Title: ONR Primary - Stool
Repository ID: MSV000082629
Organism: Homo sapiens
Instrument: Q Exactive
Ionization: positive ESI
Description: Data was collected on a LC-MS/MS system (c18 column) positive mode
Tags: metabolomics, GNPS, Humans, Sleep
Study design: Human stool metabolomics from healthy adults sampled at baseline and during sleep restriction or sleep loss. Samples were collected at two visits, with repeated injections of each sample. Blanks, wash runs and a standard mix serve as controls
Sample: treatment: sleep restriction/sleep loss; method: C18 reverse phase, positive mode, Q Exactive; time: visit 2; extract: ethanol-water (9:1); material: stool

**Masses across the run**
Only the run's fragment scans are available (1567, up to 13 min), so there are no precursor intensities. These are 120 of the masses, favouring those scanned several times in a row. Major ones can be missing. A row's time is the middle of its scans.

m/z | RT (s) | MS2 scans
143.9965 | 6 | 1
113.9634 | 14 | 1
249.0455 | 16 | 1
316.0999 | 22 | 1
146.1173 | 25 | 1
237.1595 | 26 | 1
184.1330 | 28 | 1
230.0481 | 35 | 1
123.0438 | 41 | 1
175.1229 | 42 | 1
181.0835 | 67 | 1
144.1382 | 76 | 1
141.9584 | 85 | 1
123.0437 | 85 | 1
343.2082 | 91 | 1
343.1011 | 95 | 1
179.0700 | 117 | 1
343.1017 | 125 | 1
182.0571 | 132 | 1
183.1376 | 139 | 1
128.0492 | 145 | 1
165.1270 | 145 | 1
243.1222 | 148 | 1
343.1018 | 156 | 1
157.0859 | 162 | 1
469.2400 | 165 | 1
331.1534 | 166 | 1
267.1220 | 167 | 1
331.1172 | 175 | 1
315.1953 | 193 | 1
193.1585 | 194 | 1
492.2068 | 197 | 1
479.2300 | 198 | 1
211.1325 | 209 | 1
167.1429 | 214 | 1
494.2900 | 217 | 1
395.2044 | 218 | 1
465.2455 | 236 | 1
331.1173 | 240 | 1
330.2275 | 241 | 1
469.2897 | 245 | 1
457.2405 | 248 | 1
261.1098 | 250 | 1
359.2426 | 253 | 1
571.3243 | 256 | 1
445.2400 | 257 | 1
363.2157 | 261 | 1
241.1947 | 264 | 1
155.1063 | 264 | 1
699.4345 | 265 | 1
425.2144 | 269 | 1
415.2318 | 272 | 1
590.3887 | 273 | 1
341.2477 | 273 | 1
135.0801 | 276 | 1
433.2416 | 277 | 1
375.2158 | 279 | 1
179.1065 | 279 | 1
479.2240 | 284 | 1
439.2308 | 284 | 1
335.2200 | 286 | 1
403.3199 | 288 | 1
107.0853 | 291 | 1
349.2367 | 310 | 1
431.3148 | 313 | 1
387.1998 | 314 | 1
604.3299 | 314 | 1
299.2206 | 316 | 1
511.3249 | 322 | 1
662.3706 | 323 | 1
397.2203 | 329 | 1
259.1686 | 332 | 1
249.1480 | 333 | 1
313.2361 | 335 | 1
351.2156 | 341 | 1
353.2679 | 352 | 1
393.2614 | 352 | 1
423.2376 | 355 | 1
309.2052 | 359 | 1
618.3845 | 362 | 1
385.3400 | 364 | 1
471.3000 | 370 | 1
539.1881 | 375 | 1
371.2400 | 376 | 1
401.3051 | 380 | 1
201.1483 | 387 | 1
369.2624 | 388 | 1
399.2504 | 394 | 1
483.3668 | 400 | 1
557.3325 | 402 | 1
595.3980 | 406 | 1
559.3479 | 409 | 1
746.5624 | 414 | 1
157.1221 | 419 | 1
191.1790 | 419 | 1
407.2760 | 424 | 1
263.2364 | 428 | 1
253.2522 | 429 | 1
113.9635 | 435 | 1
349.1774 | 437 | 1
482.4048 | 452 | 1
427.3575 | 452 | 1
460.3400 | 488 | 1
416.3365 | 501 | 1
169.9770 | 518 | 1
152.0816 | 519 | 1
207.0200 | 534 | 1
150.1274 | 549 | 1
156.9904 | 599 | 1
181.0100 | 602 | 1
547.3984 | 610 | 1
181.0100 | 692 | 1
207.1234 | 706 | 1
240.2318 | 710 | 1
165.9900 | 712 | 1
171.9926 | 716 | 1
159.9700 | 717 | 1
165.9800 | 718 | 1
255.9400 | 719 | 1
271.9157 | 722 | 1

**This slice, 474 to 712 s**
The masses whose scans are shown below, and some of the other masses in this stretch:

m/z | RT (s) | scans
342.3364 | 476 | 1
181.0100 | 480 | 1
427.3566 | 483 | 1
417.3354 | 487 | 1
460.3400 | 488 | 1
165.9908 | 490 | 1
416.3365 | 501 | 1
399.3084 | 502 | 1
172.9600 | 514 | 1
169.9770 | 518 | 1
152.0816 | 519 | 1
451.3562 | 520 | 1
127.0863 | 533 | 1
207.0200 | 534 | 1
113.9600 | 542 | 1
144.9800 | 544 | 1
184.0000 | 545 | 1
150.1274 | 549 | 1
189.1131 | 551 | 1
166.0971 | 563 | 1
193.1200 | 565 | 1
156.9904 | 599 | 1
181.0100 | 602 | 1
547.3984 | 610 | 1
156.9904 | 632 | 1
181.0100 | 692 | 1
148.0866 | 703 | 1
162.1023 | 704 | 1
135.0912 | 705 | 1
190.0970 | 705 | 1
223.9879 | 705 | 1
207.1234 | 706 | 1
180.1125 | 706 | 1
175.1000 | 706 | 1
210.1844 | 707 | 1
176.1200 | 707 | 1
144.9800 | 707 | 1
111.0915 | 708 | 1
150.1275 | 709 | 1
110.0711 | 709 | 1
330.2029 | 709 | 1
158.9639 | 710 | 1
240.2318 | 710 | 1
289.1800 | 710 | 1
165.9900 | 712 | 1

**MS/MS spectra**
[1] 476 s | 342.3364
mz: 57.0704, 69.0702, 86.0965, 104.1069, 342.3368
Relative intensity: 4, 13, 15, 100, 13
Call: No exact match. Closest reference: Palmitoylethanolamide, CCCCCCCCCCCCCCCC(=O)NCCO ([M+H]+ 300.2897), shifted by +42.0470 (+C3H6). 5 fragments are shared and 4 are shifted. Likely C21H43NO2, observed as [M+H]+. Likely change: C3H6 more (longer chain). The link is tentative.
Annotated peaks: 57.0704: C4H9+; 69.0702: C5H9+; 86.0965: C5H12N+; 104.1069: C5H14NO+; 342.3368: C21H44NO2+ (precursor)

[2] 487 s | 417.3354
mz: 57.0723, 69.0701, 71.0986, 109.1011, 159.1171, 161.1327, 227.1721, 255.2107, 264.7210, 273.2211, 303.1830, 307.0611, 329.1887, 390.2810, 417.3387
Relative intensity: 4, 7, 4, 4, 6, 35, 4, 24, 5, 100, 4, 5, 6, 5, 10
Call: Level 3: C27H44O3 | [M+H]+ | Tigogenin or isomer | C1CC2(C)C(CC3OC4(CCC(C)CO4)C(C)C32)C2CCC3CC(O)CCC3(C)C12.
Annotated peaks: 69.0701: C5H9+; 109.1011: C8H13+; 159.1171: C12H15+; 161.1327: C12H17+; 255.2107: C19H27+; 273.2211: C19H29O+; 417.3387: C27H45O3+ (precursor)

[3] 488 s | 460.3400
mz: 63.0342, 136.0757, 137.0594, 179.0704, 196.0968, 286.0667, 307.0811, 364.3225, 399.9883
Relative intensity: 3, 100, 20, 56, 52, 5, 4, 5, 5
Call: Ion C28H46NO4+, likely [M+H]+ of C28H45NO4; structure open. Confidence 0.96. Class: Carboxylic acids and derivatives.
Chance of each structure for C28H45NO4 [M+H]+: CCCCCCCCC=CCCCCCCCC(=O)NC(Cc1ccc(O)cc1)C(=O)OC, p=0.46; none of these, p=0.54
Annotated peaks: 136.0757: C8H10NO+; 137.0594: C8H9O2+; 179.0704: C10H11O3+; 196.0968: C10H14NO3+

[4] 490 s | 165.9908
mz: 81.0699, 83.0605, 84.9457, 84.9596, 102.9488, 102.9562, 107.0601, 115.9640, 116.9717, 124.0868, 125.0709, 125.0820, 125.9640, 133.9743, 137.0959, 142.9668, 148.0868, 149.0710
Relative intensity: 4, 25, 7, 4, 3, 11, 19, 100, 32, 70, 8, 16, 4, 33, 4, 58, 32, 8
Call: No formula scored well. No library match.

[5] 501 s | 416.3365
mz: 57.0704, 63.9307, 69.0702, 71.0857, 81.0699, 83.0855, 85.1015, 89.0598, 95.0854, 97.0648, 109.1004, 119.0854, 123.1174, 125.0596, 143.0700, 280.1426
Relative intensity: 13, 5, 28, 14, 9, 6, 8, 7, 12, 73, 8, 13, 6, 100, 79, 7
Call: Composition C23H46NO5+; not identified further. Confidence 0.98.
Annotated peaks: 57.0704: C4H9+; 69.0702: C5H9+; 71.0857: C5H11+; 81.0699: C6H9+; 83.0855: C6H11+; 85.1015: C6H13+; 95.0854: C7H11+; 97.0648: C6H9O+; 109.1004: C8H13+; 119.0854: C9H11+; 123.1174: C9H15+; 125.0596: C7H9O2+; 143.0700: C7H11O3+

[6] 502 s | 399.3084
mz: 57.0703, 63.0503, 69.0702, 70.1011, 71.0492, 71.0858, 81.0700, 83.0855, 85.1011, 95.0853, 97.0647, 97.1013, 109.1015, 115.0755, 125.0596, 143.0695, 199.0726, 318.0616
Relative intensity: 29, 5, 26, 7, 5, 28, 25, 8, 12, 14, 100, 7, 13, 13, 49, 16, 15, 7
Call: Best ion formula, uncertain: C23H43O5+. Confidence 0.74.
Annotated peaks: 57.0703: C4H9+; 69.0702: C5H9+; 71.0492: C4H7O+; 71.0858: C5H11+; 81.0700: C6H9+; 83.0855: C6H11+; 85.1011: C6H13+; 95.0853: C7H11+; 97.0647: C6H9O+; 97.1013: C7H13+; 109.1015: C8H13+; 115.0755: C6H11O2+; 125.0596: C7H9O2+; 143.0695: C7H11O3+

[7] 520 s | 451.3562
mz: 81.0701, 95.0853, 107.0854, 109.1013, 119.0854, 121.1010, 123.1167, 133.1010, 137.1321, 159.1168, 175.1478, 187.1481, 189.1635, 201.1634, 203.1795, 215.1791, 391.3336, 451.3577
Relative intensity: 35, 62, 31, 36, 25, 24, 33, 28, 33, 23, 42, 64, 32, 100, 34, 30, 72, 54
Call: Level 2: methyl betulonate | C31H48O3 | [M+H-H2O]+ | C=C(C)C1CCC2(C(=O)OC)CCC3(C)C(CCC4C5(C)CCC(=O)C(C)(C)C5CCC43C)C12.
Annotated peaks: 81.0701: C6H9+; 95.0853: C7H11+; 107.0854: C8H11+; 109.1013: C8H13+; 119.0854: C9H11+; 121.1010: C9H13+; 123.1167: C9H15+; 133.1010: C10H13+; 137.1321: C10H17+; 159.1168: C12H15+; 175.1478: C13H19+; 187.1481: C14H19+; 189.1635: C14H21+; 201.1634: C15H21+; 203.1795: C15H23+; 215.1791: C16H23+; 451.3577: C31H47O2+ (precursor)

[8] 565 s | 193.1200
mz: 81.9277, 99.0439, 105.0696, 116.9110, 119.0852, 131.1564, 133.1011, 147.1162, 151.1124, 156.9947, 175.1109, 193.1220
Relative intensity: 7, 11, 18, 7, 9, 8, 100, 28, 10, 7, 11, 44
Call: Mass differences fit H2O to 175.1109. Fragments with one fitting formula: 147.1162 C11H15+, 119.0852 C9H11+, 99.0439 C5H7O2+. No formula scored well. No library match.

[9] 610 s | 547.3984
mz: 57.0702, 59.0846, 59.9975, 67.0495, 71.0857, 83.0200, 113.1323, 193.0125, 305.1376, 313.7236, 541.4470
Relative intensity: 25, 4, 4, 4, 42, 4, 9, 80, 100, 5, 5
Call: Ion C33H55O6+, likely [M+H]+ of C33H54O6; structure open. Confidence 1.00.
Annotated peaks: 57.0702: C4H9+; 59.0846: C4H11+; 71.0857: C5H11+; 113.1323: C8H17+; 193.0125: C9H5O5+; 305.1376: C17H21O5+

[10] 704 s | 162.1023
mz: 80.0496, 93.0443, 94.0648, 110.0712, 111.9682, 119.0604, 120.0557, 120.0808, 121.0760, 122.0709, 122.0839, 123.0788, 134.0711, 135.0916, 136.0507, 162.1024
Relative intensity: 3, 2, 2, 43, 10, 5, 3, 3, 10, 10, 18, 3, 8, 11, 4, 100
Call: Composition C9H12N3+; not identified further. Confidence 1.00.
Annotated peaks: 80.0496: C5H6N+ (C4H6N2 lost); 93.0443: C5H5N2+ (C4H7N lost); 94.0648: C6H8N+ (C3H4N2 lost); 110.0712: C5H8N3+ (C4H4 lost); 119.0604: C7H7N2+ (C2H5N lost); 120.0557: C6H6N3+ (C3H6 lost); 120.0808: C8H10N+ (CH2N2 lost); 121.0760: C7H9N2+ (C2H3N lost); 122.0709: C6H8N3+ (C3H4 lost); 122.0839: C7H10N2+•; 134.0711: C7H8N3+ (C2H4 lost); 135.0916: C8H11N2+ (HCN lost); 162.1024: C9H12N3+ (precursor)

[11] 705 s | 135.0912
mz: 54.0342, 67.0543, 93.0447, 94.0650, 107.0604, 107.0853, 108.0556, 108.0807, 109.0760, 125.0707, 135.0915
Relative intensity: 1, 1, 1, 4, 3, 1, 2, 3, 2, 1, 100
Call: Composition C8H11N2+; not identified further. Confidence 1.00.
Annotated peaks: 54.0342: C3H4N+ (C5H7N lost); 67.0543: C5H7+ (C3H4N2 lost); 93.0447: C5H5N2+ (C3H6 lost); 94.0650: C6H8N+ (C2H3N lost); 107.0604: C6H7N2+ (C2H4 lost); 108.0807: C7H10N+ (HCN lost); 109.0760: C6H9N2+ (C2H2 lost); 135.0915: C8H11N2+ (precursor)

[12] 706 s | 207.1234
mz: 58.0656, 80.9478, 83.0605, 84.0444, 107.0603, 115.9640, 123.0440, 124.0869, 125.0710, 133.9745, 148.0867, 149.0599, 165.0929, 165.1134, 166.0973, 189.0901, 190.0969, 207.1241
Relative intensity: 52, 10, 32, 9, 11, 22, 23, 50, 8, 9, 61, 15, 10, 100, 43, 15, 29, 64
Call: Composition C10H15N4O+; not identified further. Confidence 0.99.
Annotated peaks: 58.0656: C3H8N+; 83.0605: C4H7N2+; 84.0444: C4H6NO+; 107.0603: C6H7N2+; 124.0869: C6H10N3+ (C4H5NO lost); 125.0710: C6H9N2O+ (C4H6N2 lost); 148.0867: C8H10N3+ (C2H5NO lost); 165.1134: C8H13N4+ (C2H2O lost); 166.0973: C8H12N3O+ (C2H3N lost); 189.0901: C10H11N3O+•; 190.0969: C10H12N3O+ (NH3 lost); 207.1241: C10H15N4O+ (precursor)

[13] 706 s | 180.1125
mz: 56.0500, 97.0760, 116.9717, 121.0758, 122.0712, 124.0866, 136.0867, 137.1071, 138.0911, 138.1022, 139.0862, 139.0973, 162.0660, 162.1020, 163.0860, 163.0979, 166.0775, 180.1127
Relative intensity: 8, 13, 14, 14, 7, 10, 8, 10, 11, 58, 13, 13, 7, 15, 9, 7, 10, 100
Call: Composition C9H14N3O+; not identified further. Confidence 0.99.
Annotated peaks: 56.0500: C3H6N+; 97.0760: C5H9N2+ (C4H5NO lost); 121.0758: C7H9N2+ (C2H5NO lost); 122.0712: C6H8N3+ (C3H6O lost); 124.0866: C6H10N3+ (C3H4O lost); 136.0867: C7H10N3+ (C2H4O lost); 137.1071: C8H13N2+ (HNCO lost); 138.0911: C8H12NO+ (CH2N2 lost); 138.1022: C7H12N3+ (C2H2O lost); 139.0862: C7H11N2O+ (C2H3N lost); 162.1020: C9H12N3+ (H2O lost); 163.0860: C9H11N2O+ (NH3 lost); 180.1127: C9H14N3O+ (precursor)

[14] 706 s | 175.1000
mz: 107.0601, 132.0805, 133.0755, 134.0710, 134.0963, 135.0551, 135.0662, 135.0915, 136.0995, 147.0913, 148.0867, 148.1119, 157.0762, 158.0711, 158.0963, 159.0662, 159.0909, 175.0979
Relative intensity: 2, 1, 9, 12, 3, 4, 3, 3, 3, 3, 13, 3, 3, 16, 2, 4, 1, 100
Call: Composition C9H11N4+; not identified further. Confidence 0.91.
Annotated peaks: 107.0601: C6H7N2+ (C3H4N2 lost); 133.0755: C8H9N2+ (CH2N2 lost); 134.0710: C7H8N3+ (C2H3N lost); 135.0662: C6H7N4+ (C3H4 lost); 135.0915: C8H11N2+ (CN2 lost); 148.0867: C8H10N3+ (HCN lost); 158.0711: C9H8N3+ (NH3 lost); 159.0662: C8H7N4+ (CH4 lost); 175.0979: C9H11N4+ (precursor)

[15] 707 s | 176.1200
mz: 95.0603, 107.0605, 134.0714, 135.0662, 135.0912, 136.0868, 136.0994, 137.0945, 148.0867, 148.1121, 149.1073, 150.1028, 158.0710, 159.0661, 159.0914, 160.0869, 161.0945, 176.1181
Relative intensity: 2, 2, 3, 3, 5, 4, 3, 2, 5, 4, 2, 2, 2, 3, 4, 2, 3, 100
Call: Composition C10H14N3+; not identified further. Confidence 0.92.
Annotated peaks: 95.0603: C5H7N2+ (C5H7N lost); 107.0605: C6H7N2+ (C4H7N lost); 134.0714: C7H8N3+ (C3H6 lost); 135.0912: C8H11N2+ (C2H3N lost); 136.0868: C7H10N3+ (C3H4 lost); 136.0994: C8H12N2+•; 137.0945: C7H11N3+•; 148.0867: C8H10N3+ (C2H4 lost); 149.1073: C9H13N2+ (HCN lost); 150.1028: C8H12N3+ (C2H2 lost); 159.0914: C10H11N2+ (NH3 lost); 160.0869: C9H10N3+ (CH4 lost); 161.0945: C9H11N3+•; 176.1181: C10H14N3+ (precursor)

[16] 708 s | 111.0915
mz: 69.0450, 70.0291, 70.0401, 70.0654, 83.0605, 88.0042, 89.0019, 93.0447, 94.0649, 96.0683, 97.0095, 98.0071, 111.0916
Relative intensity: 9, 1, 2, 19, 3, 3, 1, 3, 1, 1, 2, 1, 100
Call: Composition C6H11N2+; not identified further. Confidence 1.00.
Annotated peaks: 69.0450: C3H5N2+ (C3H6 lost); 70.0654: C4H8N+ (C2H3N lost); 83.0605: C4H7N2+ (C2H4 lost); 94.0649: C6H8N+ (NH3 lost); 111.0916: C6H11N2+ (precursor)

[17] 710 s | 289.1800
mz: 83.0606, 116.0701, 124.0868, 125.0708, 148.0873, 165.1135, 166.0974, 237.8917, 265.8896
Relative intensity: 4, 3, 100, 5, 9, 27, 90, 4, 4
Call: Fragments with one fitting formula: 124.0868 C6H10N3+. Formula candidates: C11H25N6OS+, score 0.32. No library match.

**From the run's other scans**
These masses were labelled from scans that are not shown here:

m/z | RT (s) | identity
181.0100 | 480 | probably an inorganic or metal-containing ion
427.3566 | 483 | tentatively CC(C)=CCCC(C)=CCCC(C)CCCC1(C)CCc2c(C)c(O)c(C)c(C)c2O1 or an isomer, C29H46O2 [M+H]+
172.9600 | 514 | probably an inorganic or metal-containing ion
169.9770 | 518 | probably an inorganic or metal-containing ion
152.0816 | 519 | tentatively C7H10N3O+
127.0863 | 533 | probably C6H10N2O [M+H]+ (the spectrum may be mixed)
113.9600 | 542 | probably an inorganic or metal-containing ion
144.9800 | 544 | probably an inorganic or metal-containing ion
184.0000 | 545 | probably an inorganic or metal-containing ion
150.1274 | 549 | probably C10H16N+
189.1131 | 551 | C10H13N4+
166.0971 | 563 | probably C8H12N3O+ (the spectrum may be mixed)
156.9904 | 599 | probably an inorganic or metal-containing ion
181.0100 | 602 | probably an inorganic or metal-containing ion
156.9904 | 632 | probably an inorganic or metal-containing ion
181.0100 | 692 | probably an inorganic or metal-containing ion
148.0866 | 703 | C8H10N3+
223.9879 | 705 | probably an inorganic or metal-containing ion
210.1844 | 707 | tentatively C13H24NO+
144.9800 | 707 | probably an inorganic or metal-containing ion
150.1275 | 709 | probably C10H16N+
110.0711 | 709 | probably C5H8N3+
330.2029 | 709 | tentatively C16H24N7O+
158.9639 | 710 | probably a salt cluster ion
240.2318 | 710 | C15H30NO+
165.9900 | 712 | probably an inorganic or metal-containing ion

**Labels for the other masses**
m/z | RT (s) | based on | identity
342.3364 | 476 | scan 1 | probably C21H43NO2 [M+H]+
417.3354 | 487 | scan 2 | tentatively Tigogenin or an isomer, C27H44O3 [M+H]+
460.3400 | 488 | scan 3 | probably C28H45NO4 [M+H]+
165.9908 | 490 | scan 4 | unlabelled
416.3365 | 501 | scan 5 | C23H46NO5+
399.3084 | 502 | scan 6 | tentatively C23H43O5+
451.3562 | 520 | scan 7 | putatively methyl betulonate, C31H48O3 [M+H-H2O]+
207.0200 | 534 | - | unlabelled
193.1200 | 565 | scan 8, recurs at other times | unlabelled (perhaps background, or a peak's tail)
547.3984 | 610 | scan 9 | probably C33H54O6 [M+H]+
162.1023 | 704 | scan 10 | C9H12N3+
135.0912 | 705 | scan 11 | C8H11N2+
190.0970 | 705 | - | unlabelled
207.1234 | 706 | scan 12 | C10H15N4O+
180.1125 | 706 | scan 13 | C9H14N3O+
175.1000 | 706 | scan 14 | C9H11N4+
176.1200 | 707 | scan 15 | C10H14N3+
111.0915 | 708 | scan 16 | C6H11N2+
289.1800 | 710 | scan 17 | unlabelled